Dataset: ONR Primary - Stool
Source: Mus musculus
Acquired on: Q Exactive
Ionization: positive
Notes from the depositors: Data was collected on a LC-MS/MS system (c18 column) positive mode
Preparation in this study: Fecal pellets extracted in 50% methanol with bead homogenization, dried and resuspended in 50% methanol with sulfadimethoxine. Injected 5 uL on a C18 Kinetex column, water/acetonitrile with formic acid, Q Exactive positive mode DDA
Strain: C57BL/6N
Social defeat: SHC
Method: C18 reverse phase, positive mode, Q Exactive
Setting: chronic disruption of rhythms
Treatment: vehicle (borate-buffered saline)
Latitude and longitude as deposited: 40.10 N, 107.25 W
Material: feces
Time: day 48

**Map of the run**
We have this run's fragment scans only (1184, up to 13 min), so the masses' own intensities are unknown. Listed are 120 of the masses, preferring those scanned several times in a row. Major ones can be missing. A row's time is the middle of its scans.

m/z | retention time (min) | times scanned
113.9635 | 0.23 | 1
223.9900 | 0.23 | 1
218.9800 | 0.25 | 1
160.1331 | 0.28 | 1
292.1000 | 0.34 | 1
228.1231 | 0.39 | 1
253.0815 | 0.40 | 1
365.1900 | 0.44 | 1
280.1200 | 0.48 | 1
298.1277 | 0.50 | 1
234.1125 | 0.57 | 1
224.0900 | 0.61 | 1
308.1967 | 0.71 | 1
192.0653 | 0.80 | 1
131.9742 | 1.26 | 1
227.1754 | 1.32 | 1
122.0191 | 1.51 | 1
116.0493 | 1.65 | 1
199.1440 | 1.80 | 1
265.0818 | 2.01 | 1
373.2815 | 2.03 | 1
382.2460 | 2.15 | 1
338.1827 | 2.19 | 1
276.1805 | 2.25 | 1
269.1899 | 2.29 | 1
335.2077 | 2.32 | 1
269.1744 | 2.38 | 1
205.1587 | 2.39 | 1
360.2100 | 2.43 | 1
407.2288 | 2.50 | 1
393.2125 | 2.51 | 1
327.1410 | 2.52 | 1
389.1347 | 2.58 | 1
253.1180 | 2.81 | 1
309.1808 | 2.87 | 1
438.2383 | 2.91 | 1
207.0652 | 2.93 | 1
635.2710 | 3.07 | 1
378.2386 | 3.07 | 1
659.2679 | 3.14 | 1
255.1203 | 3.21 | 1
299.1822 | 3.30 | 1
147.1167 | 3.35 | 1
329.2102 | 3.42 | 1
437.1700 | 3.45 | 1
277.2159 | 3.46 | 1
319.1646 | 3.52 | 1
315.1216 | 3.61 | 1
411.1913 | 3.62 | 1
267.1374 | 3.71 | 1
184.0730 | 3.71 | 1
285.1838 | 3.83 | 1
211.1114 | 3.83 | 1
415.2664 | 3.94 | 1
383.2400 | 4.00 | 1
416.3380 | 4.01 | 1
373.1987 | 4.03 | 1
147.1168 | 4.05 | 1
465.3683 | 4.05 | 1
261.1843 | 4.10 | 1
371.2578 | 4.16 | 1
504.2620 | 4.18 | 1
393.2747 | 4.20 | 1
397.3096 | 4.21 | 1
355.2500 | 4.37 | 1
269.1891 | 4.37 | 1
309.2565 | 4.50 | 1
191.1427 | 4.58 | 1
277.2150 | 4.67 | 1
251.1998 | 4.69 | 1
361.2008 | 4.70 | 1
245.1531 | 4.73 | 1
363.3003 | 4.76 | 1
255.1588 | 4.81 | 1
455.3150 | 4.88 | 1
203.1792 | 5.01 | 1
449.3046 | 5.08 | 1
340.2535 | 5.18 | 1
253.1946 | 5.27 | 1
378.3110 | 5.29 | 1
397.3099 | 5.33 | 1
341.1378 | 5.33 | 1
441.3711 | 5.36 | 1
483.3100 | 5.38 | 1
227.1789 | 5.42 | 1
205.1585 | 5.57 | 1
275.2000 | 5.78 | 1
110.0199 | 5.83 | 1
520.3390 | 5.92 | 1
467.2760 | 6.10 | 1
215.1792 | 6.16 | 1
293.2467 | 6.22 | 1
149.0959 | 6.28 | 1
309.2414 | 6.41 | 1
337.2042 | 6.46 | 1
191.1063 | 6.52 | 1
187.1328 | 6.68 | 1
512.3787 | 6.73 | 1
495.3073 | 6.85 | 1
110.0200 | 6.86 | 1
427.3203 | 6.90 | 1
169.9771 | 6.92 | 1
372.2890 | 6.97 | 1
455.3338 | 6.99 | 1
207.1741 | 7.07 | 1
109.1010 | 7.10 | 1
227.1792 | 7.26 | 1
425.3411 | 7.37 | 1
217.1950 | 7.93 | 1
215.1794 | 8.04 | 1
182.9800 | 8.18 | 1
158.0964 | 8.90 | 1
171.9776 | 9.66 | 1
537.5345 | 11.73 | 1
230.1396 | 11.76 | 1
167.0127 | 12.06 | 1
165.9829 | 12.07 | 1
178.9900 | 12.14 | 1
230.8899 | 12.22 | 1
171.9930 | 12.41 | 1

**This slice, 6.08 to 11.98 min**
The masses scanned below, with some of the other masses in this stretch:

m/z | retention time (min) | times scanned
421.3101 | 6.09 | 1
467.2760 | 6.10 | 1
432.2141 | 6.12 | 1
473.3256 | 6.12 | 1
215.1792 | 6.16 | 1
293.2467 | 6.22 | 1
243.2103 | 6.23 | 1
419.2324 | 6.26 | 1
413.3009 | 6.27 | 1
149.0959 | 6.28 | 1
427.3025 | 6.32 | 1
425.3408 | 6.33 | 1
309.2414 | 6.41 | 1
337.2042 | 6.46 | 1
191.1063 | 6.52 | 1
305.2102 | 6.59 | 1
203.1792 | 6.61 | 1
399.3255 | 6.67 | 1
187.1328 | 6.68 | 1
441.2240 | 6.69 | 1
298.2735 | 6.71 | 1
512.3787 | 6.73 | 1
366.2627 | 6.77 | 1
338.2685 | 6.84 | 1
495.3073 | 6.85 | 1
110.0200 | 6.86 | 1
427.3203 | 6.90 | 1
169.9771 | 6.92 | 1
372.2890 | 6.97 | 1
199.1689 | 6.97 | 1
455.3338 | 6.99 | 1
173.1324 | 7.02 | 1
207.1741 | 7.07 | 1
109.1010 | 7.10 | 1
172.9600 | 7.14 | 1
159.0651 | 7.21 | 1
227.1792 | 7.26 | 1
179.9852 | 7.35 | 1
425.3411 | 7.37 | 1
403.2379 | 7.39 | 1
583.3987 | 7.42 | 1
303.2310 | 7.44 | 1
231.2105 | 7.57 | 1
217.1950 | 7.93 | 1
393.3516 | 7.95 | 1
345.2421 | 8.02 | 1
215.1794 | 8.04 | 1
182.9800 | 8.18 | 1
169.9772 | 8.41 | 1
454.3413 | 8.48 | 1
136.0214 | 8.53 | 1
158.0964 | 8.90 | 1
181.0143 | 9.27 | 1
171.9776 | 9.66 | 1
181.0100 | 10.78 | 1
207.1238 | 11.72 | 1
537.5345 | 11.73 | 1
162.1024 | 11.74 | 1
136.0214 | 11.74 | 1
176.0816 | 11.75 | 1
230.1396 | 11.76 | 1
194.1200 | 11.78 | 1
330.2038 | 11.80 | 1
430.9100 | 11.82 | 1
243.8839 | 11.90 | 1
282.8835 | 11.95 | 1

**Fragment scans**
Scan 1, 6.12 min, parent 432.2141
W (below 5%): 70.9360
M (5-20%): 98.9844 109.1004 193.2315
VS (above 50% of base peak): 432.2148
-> Likely formula C25H31NO4 ([M+Na]+, ion C25H31NNaO4+). This ion alone may not settle the call.
Fragment ions: m/z 109.1004 C8H13+; m/z 432.2148 C25H31NNaO4+ (precursor)

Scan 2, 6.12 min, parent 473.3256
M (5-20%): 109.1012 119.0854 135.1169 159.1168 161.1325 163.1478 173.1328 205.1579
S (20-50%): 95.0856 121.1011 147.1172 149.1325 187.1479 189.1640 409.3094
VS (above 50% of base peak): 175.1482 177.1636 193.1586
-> Likely formula C29H44O5 ([M+H]+, ion C29H45O5+). Class: Prenol lipids.
Fragment ions: m/z 95.0856 C7H11+; m/z 109.1012 C8H13+; m/z 119.0854 C9H11+; m/z 121.1011 C9H13+; m/z 135.1169 C10H15+; m/z 147.1172 C11H15+; m/z 149.1325 C11H17+; m/z 159.1168 C12H15+; m/z 161.1325 C12H17+; m/z 163.1478 C12H19+; m/z 173.1328 C13H17+; m/z 175.1482 C13H19+; m/z 177.1636 C13H21+; m/z 187.1479 C14H19+; m/z 189.1640 C14H21+; m/z 193.1586 C13H21O+; m/z 205.1579 C14H21O+; m/z 409.3094 C28H41O2+ (CH2O2 + H2O lost)

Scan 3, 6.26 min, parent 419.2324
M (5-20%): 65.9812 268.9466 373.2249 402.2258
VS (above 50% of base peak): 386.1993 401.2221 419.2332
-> Ion formula C26H31N2O3+; adduct and structure open.
Fragment ions: m/z 386.1993 C25H26N2O2+•; m/z 401.2221 C26H29N2O2+ (H2O lost); m/z 419.2332 C26H31N2O3+ (precursor)

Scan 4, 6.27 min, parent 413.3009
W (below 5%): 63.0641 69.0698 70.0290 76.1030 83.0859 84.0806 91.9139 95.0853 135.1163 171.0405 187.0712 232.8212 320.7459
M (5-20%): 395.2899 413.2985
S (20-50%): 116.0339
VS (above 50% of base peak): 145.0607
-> Ion formula C22H41N2O5+; adduct and structure open. Class: Carboxylic acids and derivatives.
Fragment ions: m/z 116.0339 C4H6NO3+; m/z 145.0607 C5H9N2O3+; m/z 187.0712 C7H11N2O4+; m/z 395.2899 C22H39N2O4+ (H2O lost); m/z 413.2985 C22H41N2O5+ (precursor)

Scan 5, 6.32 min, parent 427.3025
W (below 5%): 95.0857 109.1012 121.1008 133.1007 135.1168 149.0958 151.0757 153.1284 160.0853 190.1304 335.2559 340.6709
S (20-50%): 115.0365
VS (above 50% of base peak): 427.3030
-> Likely formula C22H44O6 ([M+Na]+, ion C22H44NaO6+).
Fragment ions: m/z 95.0857 C7H11+; m/z 115.0365 C3H8NaO3+; m/z 133.1007 C10H13+; m/z 135.1168 C10H15+; m/z 149.0958 C10H13O+; m/z 151.0757 C9H11O2+; m/z 335.2559 C19H36NaO3+ (C3H8O3 lost); m/z 427.3030 C22H44NaO6+ (precursor)

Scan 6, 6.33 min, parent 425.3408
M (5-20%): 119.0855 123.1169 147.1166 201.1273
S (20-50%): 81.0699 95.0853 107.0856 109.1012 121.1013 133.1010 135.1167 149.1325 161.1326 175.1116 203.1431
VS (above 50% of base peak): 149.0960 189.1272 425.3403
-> Likely formula C29H44O2 ([M+H]+, ion C29H45O2+).
Structure candidates for C29H44O2 [M+H]+, most likely first: alpha-Tocotrienol, CC(C)=CCCC(C)=CCCC(C)=CCCC1(C)CCc2c(C)c(O)c(C)c(C)c2O1 (44%); CC(=CCCC(C)=CCCC(C)=CCCC1(C)CCc2c(C)cc(C)c(C)c2O1)CO (in silico) (3%); other (53%)
Fragment ions: m/z 81.0699 C6H9+; m/z 95.0853 C7H11+; m/z 107.0856 C8H11+; m/z 109.1012 C8H13+; m/z 119.0855 C9H11+; m/z 121.1013 C9H13+; m/z 123.1169 C9H15+; m/z 133.1010 C10H13+; m/z 135.1167 C10H15+; m/z 147.1166 C11H15+; m/z 149.0960 C10H13O+; m/z 149.1325 C11H17+; m/z 161.1326 C12H17+; m/z 175.1116 C12H15O+; m/z 189.1272 C13H17O+; m/z 201.1273 C14H17O+; m/z 203.1431 C14H19O+; m/z 425.3403 C29H45O2+ (precursor)

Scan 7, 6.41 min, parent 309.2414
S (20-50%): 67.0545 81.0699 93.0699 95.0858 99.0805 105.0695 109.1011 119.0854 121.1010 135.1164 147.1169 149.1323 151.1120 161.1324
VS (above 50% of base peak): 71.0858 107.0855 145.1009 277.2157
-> Level 3: related to FA 18:3;O, with +CH2 (+14.0157 Da). 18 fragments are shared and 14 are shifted. Formula C19H32O3, [M+H]+. The link is tentative.
Fragment ions: m/z 67.0545 C5H7+; m/z 71.0858 C5H11+; m/z 81.0699 C6H9+; m/z 93.0699 C7H9+; m/z 95.0858 C7H11+; m/z 99.0805 C6H11O+; m/z 105.0695 C8H9+; m/z 107.0855 C8H11+; m/z 109.1011 C8H13+; m/z 119.0854 C9H11+ (C10H22O3 lost); m/z 121.1010 C9H13+ (C10H20O3 lost); m/z 135.1164 C10H15+ (C9H18O3 lost); m/z 145.1009 C11H13+; m/z 147.1169 C11H15+ (C8H18O3 lost); m/z 149.1323 C11H17+ (C8H16O3 lost); m/z 151.1120 C10H15O+ (C9H18O2 lost); m/z 161.1324 C12H17+ (C7H16O3 lost); m/z 277.2157 C18H29O2+ (CH4O lost)

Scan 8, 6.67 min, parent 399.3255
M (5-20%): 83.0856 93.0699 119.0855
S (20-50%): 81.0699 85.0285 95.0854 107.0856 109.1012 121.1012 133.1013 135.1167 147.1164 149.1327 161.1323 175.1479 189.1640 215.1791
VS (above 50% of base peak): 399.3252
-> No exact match. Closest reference: ChenoDeoxyCholic acid, CC(CCC(=O)O)C1CCC2C3C(O)CC4CC(O)CCC4(C)C3CCC12C ([M+H-2H2O]+ 357.2788), shifted by +42.0470 (+C3H6). (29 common, 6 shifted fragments) That gives C27H43O2+. The formula is firmer than the structure.
Fragment ions: m/z 81.0699 C6H9+; m/z 83.0856 C6H11+; m/z 93.0699 C7H9+; m/z 95.0854 C7H11+; m/z 107.0856 C8H11+; m/z 109.1012 C8H13+; m/z 119.0855 C9H11+; m/z 121.1012 C9H13+; m/z 133.1013 C10H13+; m/z 135.1167 C10H15+; m/z 147.1164 C11H15+; m/z 149.1327 C11H17+; m/z 161.1323 C12H17+; m/z 175.1479 C13H19+; m/z 189.1640 C14H21+; m/z 215.1791 C16H23+ (C11H20O2 lost); m/z 399.3252 C27H43O2+ (precursor)

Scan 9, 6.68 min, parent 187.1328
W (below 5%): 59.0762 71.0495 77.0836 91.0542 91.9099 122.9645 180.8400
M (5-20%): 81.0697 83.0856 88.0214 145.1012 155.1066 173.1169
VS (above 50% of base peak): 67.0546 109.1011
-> Likely formula C10H18O3 ([M+H]+, ion C10H19O3+).
Structure candidates for C10H18O3 [M+H]+, most likely first: Methyl 9-oxononanoate, COC(=O)CCCCCCCC=O (33%); other (67%)
Fragment ions: m/z 67.0546 C5H7+ (C5H12O3 lost); m/z 81.0697 C6H9+ (C4H10O3 lost); m/z 83.0856 C6H11+ (C4H8O3 lost); m/z 109.1011 C8H13+ (C2H6O3 lost); m/z 155.1066 C9H15O2+ (CH4O lost); m/z 173.1169 C9H17O3+ (CH2 lost)

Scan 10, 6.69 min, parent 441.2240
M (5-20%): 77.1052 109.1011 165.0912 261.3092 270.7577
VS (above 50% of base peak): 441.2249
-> COCC(Cc1ccc(OC)c(OC)c1)C(COC)Cc1ccc(OC)c(OC)c1; C24H34O6, [M+Na]+. No standard was run.
Structure candidates for C24H34O6 [M+Na]+, most likely first: COCC(Cc1ccc(OC)c(OC)c1)C(COC)Cc1ccc(OC)c(OC)c1 (96%); other (4%)
Fragment ions: m/z 109.1011 C8H13+; m/z 165.0912 C10H13O2+; m/z 441.2249 C24H34NaO6+ (precursor)

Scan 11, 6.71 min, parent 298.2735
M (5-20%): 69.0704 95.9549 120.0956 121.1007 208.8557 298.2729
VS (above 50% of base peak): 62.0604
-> Fragments are those of a N-acylethanolamine. Mass fits NAE 16:1, C18H35NO2, as [M+H]+.
Fragment ions: m/z 62.0604 C2H8NO+; m/z 69.0704 C5H9+; m/z 121.1007 C9H13+; m/z 298.2729 C18H36NO2+ (precursor)

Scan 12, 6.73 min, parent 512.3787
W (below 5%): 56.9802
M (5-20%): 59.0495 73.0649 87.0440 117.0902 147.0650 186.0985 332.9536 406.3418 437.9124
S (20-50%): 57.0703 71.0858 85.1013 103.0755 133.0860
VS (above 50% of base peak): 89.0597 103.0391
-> Likely formula C25H50O9 ([M+NH4]+, ion C25H54NO9+).
Structure candidates for C25H50O9 [M+NH4]+, most likely first: CCCCCCCCCCCOCCOCCOCCOCCOCCOCCOCC(=O)O (46%); CCCCCCCCCCOCCOCCOCCOCCOCCOCCOCC(=O)OC (3%); other (51%)
Fragment ions: m/z 57.0703 C4H9+; m/z 59.0495 C3H7O+; m/z 71.0858 C5H11+; m/z 73.0649 C4H9O+; m/z 85.1013 C6H13+; m/z 87.0440 C4H7O2+; m/z 89.0597 C4H9O2+; m/z 103.0391 C4H7O3+; m/z 103.0755 C5H11O2+; m/z 117.0902 C6H13O2+; m/z 133.0860 C6H13O3+; m/z 147.0650 C6H11O4+

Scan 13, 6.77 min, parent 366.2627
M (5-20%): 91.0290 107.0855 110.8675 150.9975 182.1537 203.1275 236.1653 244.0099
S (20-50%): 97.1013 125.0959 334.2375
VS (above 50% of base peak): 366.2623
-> Ion formula C21H36NO4+; adduct and structure open.
Fragment ions: m/z 97.1013 C7H13+; m/z 107.0855 C8H11+; m/z 125.0959 C8H13O+; m/z 182.1537 C11H20NO+ (C10H16O3 lost); m/z 203.1275 C10H19O4+ (C11H17N lost); m/z 236.1653 C14H22NO2+ (C7H14O2 lost); m/z 334.2375 C20H32NO3+ (CH4O lost); m/z 366.2623 C21H36NO4+ (precursor)

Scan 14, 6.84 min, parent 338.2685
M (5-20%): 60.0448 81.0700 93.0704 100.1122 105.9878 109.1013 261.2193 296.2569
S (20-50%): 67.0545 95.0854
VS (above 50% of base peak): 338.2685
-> Ion formula C20H36NO3+; adduct and structure open.
Fragment ions: m/z 60.0448 C2H6NO+; m/z 67.0545 C5H7+; m/z 81.0700 C6H9+; m/z 93.0704 C7H9+; m/z 95.0854 C7H11+; m/z 100.1122 C6H14N+; m/z 109.1013 C8H13+; m/z 338.2685 C20H36NO3+ (precursor)

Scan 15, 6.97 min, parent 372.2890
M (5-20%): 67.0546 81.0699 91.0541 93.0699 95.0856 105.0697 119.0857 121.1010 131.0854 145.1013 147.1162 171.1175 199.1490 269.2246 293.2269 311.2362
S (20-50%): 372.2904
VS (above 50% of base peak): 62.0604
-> NAE 22:6, C24H37NO2, [M+H]+; N-acylethanolamine by its class-specific fragments.
Fragment ions: m/z 62.0604 C2H8NO+; m/z 67.0546 C5H7+; m/z 81.0699 C6H9+; m/z 91.0541 C7H7+; m/z 93.0699 C7H9+; m/z 95.0856 C7H11+; m/z 105.0697 C8H9+; m/z 119.0857 C9H11+; m/z 121.1010 C9H13+; m/z 131.0854 C10H11+; m/z 145.1013 C11H13+; m/z 147.1162 C11H15+; m/z 171.1175 C13H15+; m/z 199.1490 C15H19+ (C9H19NO2 lost); m/z 293.2269 C22H29+; m/z 311.2362 C22H31O+ (C2H7NO lost); m/z 372.2904 C24H38NO2+ (precursor)

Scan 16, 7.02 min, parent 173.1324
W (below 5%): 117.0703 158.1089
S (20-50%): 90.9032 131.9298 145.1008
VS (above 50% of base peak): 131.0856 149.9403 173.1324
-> Ion formula C13H17+; adduct and structure open.

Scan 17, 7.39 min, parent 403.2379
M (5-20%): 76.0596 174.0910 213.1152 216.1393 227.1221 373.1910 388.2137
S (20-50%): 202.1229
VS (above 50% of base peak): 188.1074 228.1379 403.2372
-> Ion formula probably C26H31N2O2+.
Fragment ions: m/z 174.0910 C11H12NO+; m/z 188.1074 C12H14NO+; m/z 202.1229 C13H16NO+; m/z 213.1152 C14H15NO+•; m/z 228.1379 C15H18NO+ (C11H13NO lost); m/z 373.1910 C24H25N2O2+ (C2H6 lost); m/z 388.2137 C25H28N2O2+•; m/z 403.2372 C26H31N2O2+ (precursor)

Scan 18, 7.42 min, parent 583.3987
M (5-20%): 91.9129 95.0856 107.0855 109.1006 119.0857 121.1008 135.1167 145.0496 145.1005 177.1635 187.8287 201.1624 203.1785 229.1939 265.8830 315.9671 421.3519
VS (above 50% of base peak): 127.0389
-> Ion formula C36H55O6+; adduct and structure open. Class: Prenol lipids.
Fragment ions: m/z 95.0856 C7H11+; m/z 107.0855 C8H11+; m/z 109.1006 C8H13+; m/z 119.0857 C9H11+; m/z 121.1008 C9H13+; m/z 127.0389 C6H7O3+; m/z 135.1167 C10H15+; m/z 145.0496 C6H9O4+; m/z 145.1005 C11H13+; m/z 177.1635 C13H21+; m/z 203.1785 C15H23+

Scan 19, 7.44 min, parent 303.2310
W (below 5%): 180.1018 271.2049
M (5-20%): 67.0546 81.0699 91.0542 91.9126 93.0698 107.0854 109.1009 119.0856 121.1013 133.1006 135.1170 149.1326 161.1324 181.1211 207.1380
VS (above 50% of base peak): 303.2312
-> Ion formula C20H31O2+; adduct and structure open.
Fragment ions: m/z 67.0546 C5H7+; m/z 81.0699 C6H9+; m/z 91.0542 C7H7+; m/z 93.0698 C7H9+; m/z 107.0854 C8H11+ (C12H20O2 lost); m/z 109.1009 C8H13+ (C12H18O2 lost); m/z 119.0856 C9H11+ (C11H20O2 lost); m/z 121.1013 C9H13+ (C11H18O2 lost); m/z 133.1006 C10H13+ (C10H18O2 lost); m/z 135.1170 C10H15+ (C10H16O2 lost); m/z 149.1326 C11H17+ (C9H14O2 lost); m/z 161.1324 C12H17+ (C8H14O2 lost); m/z 207.1380 C13H19O2+ (C7H12 lost); m/z 271.2049 C19H27O+ (CH4O lost); m/z 303.2312 C20H31O2+ (precursor)

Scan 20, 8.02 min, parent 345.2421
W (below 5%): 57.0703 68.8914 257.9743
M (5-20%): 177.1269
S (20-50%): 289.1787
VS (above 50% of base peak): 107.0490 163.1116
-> Ion formula C22H33O3+; adduct and structure open.
Fragment ions: m/z 107.0490 C7H7O+; m/z 163.1116 C11H15O+ (C11H18O2 lost); m/z 177.1269 C12H17O+ (C10H16O2 lost); m/z 289.1787 C18H25O3+ (C4H8 lost)

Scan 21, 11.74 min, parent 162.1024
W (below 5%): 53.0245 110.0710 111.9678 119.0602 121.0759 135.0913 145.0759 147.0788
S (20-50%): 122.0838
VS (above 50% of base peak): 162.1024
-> Ion formula C9H12N3+; adduct and structure open.
Fragment ions: m/z 110.0710 C5H8N3+ (C4H4 lost); m/z 119.0602 C7H7N2+ (C2H5N lost); m/z 121.0759 C7H9N2+ (C2H3N lost); m/z 122.0838 C7H10N2+•; m/z 135.0913 C8H11N2+ (HCN lost); m/z 145.0759 C9H9N2+ (NH3 lost); m/z 162.1024 C9H12N3+ (precursor)

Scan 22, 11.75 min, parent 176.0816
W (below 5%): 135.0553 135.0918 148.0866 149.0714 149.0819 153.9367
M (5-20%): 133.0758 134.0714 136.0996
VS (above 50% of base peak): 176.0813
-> Ion formula C9H10N3O+; adduct and structure open.
Fragment ions: m/z 133.0758 C8H9N2+ (HNCO lost); m/z 134.0714 C7H8N3+ (C2H2O lost); m/z 135.0553 C7H7N2O+ (C2H3N lost); m/z 148.0866 C8H10N3+ (CO lost); m/z 149.0714 C8H9N2O+ (HCN lost); m/z 176.0813 C9H10N3O+ (precursor)

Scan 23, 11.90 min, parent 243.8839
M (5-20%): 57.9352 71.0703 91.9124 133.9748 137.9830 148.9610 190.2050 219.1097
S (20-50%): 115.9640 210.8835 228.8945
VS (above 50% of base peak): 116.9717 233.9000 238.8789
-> Reads as inorganic or metal-containing ion.

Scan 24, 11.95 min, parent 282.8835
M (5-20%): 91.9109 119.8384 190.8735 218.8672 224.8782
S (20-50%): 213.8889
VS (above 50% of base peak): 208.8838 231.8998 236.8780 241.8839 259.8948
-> Reads as inorganic or metal-containing ion.

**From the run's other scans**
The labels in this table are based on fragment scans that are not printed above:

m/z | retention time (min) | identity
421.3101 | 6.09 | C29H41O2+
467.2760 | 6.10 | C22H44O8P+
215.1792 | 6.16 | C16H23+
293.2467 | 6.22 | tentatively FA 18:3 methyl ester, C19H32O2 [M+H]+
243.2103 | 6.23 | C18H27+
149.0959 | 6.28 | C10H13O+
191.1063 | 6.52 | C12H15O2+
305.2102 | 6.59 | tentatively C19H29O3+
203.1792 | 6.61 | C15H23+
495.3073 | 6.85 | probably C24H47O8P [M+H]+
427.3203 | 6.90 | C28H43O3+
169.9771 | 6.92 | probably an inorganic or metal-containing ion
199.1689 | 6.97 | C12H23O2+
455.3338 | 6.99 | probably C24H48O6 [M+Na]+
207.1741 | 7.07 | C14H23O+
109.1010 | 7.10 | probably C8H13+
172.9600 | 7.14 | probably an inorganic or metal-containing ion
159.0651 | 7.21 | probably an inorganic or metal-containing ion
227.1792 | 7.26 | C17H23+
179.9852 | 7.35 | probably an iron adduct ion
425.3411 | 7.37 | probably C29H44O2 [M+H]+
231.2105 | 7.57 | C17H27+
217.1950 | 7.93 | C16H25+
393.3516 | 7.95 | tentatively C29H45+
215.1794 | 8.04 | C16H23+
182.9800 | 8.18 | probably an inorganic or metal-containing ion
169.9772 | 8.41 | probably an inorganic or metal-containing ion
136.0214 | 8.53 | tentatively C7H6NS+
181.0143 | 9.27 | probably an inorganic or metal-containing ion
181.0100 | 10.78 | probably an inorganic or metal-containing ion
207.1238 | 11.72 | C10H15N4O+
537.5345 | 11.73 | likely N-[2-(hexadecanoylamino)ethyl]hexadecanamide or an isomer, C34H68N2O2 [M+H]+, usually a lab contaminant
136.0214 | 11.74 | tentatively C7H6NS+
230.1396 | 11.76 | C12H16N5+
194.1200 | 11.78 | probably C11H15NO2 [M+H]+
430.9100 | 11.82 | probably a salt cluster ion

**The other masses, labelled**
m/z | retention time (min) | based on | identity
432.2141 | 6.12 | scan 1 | probably C25H31NO4 [M+Na]+
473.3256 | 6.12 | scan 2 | probably C29H44O5 [M+H]+
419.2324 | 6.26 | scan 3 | C26H31N2O3+
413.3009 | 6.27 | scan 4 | C22H41N2O5+
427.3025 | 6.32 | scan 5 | probably C22H44O6 [M+Na]+
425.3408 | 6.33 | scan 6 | probably C29H44O2 [M+H]+
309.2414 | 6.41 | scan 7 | probably C19H32O3 [M+H]+
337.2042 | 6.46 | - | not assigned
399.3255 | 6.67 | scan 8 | C27H43O2+
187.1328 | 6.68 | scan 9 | probably C10H18O3 [M+H]+
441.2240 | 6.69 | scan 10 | COCC(Cc1ccc(OC)c(OC)c1)C(COC)Cc1ccc(OC)c(OC)c1, C24H34O6 [M+Na]+
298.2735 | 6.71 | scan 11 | NAE 16:1, C18H35NO2 [M+H]+
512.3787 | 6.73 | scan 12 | probably C25H50O9 [M+NH4]+
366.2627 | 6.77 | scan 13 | C21H36NO4+
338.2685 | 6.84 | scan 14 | C20H36NO3+
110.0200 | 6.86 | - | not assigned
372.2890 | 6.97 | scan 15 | NAE 22:6, C24H37NO2 [M+H]+
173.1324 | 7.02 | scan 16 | probably C13H17+
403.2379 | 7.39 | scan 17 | tentatively C26H31N2O2+
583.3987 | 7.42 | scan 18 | C36H55O6+
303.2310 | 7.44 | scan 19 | C20H31O2+
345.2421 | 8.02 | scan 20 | C22H33O3+
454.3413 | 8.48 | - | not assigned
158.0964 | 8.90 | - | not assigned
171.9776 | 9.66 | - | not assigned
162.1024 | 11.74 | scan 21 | C9H12N3+
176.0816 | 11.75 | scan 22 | C9H10N3O+
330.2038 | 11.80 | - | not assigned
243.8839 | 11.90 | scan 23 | probably an inorganic or metal-containing ion
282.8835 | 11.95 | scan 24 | probably an inorganic or metal-containing ion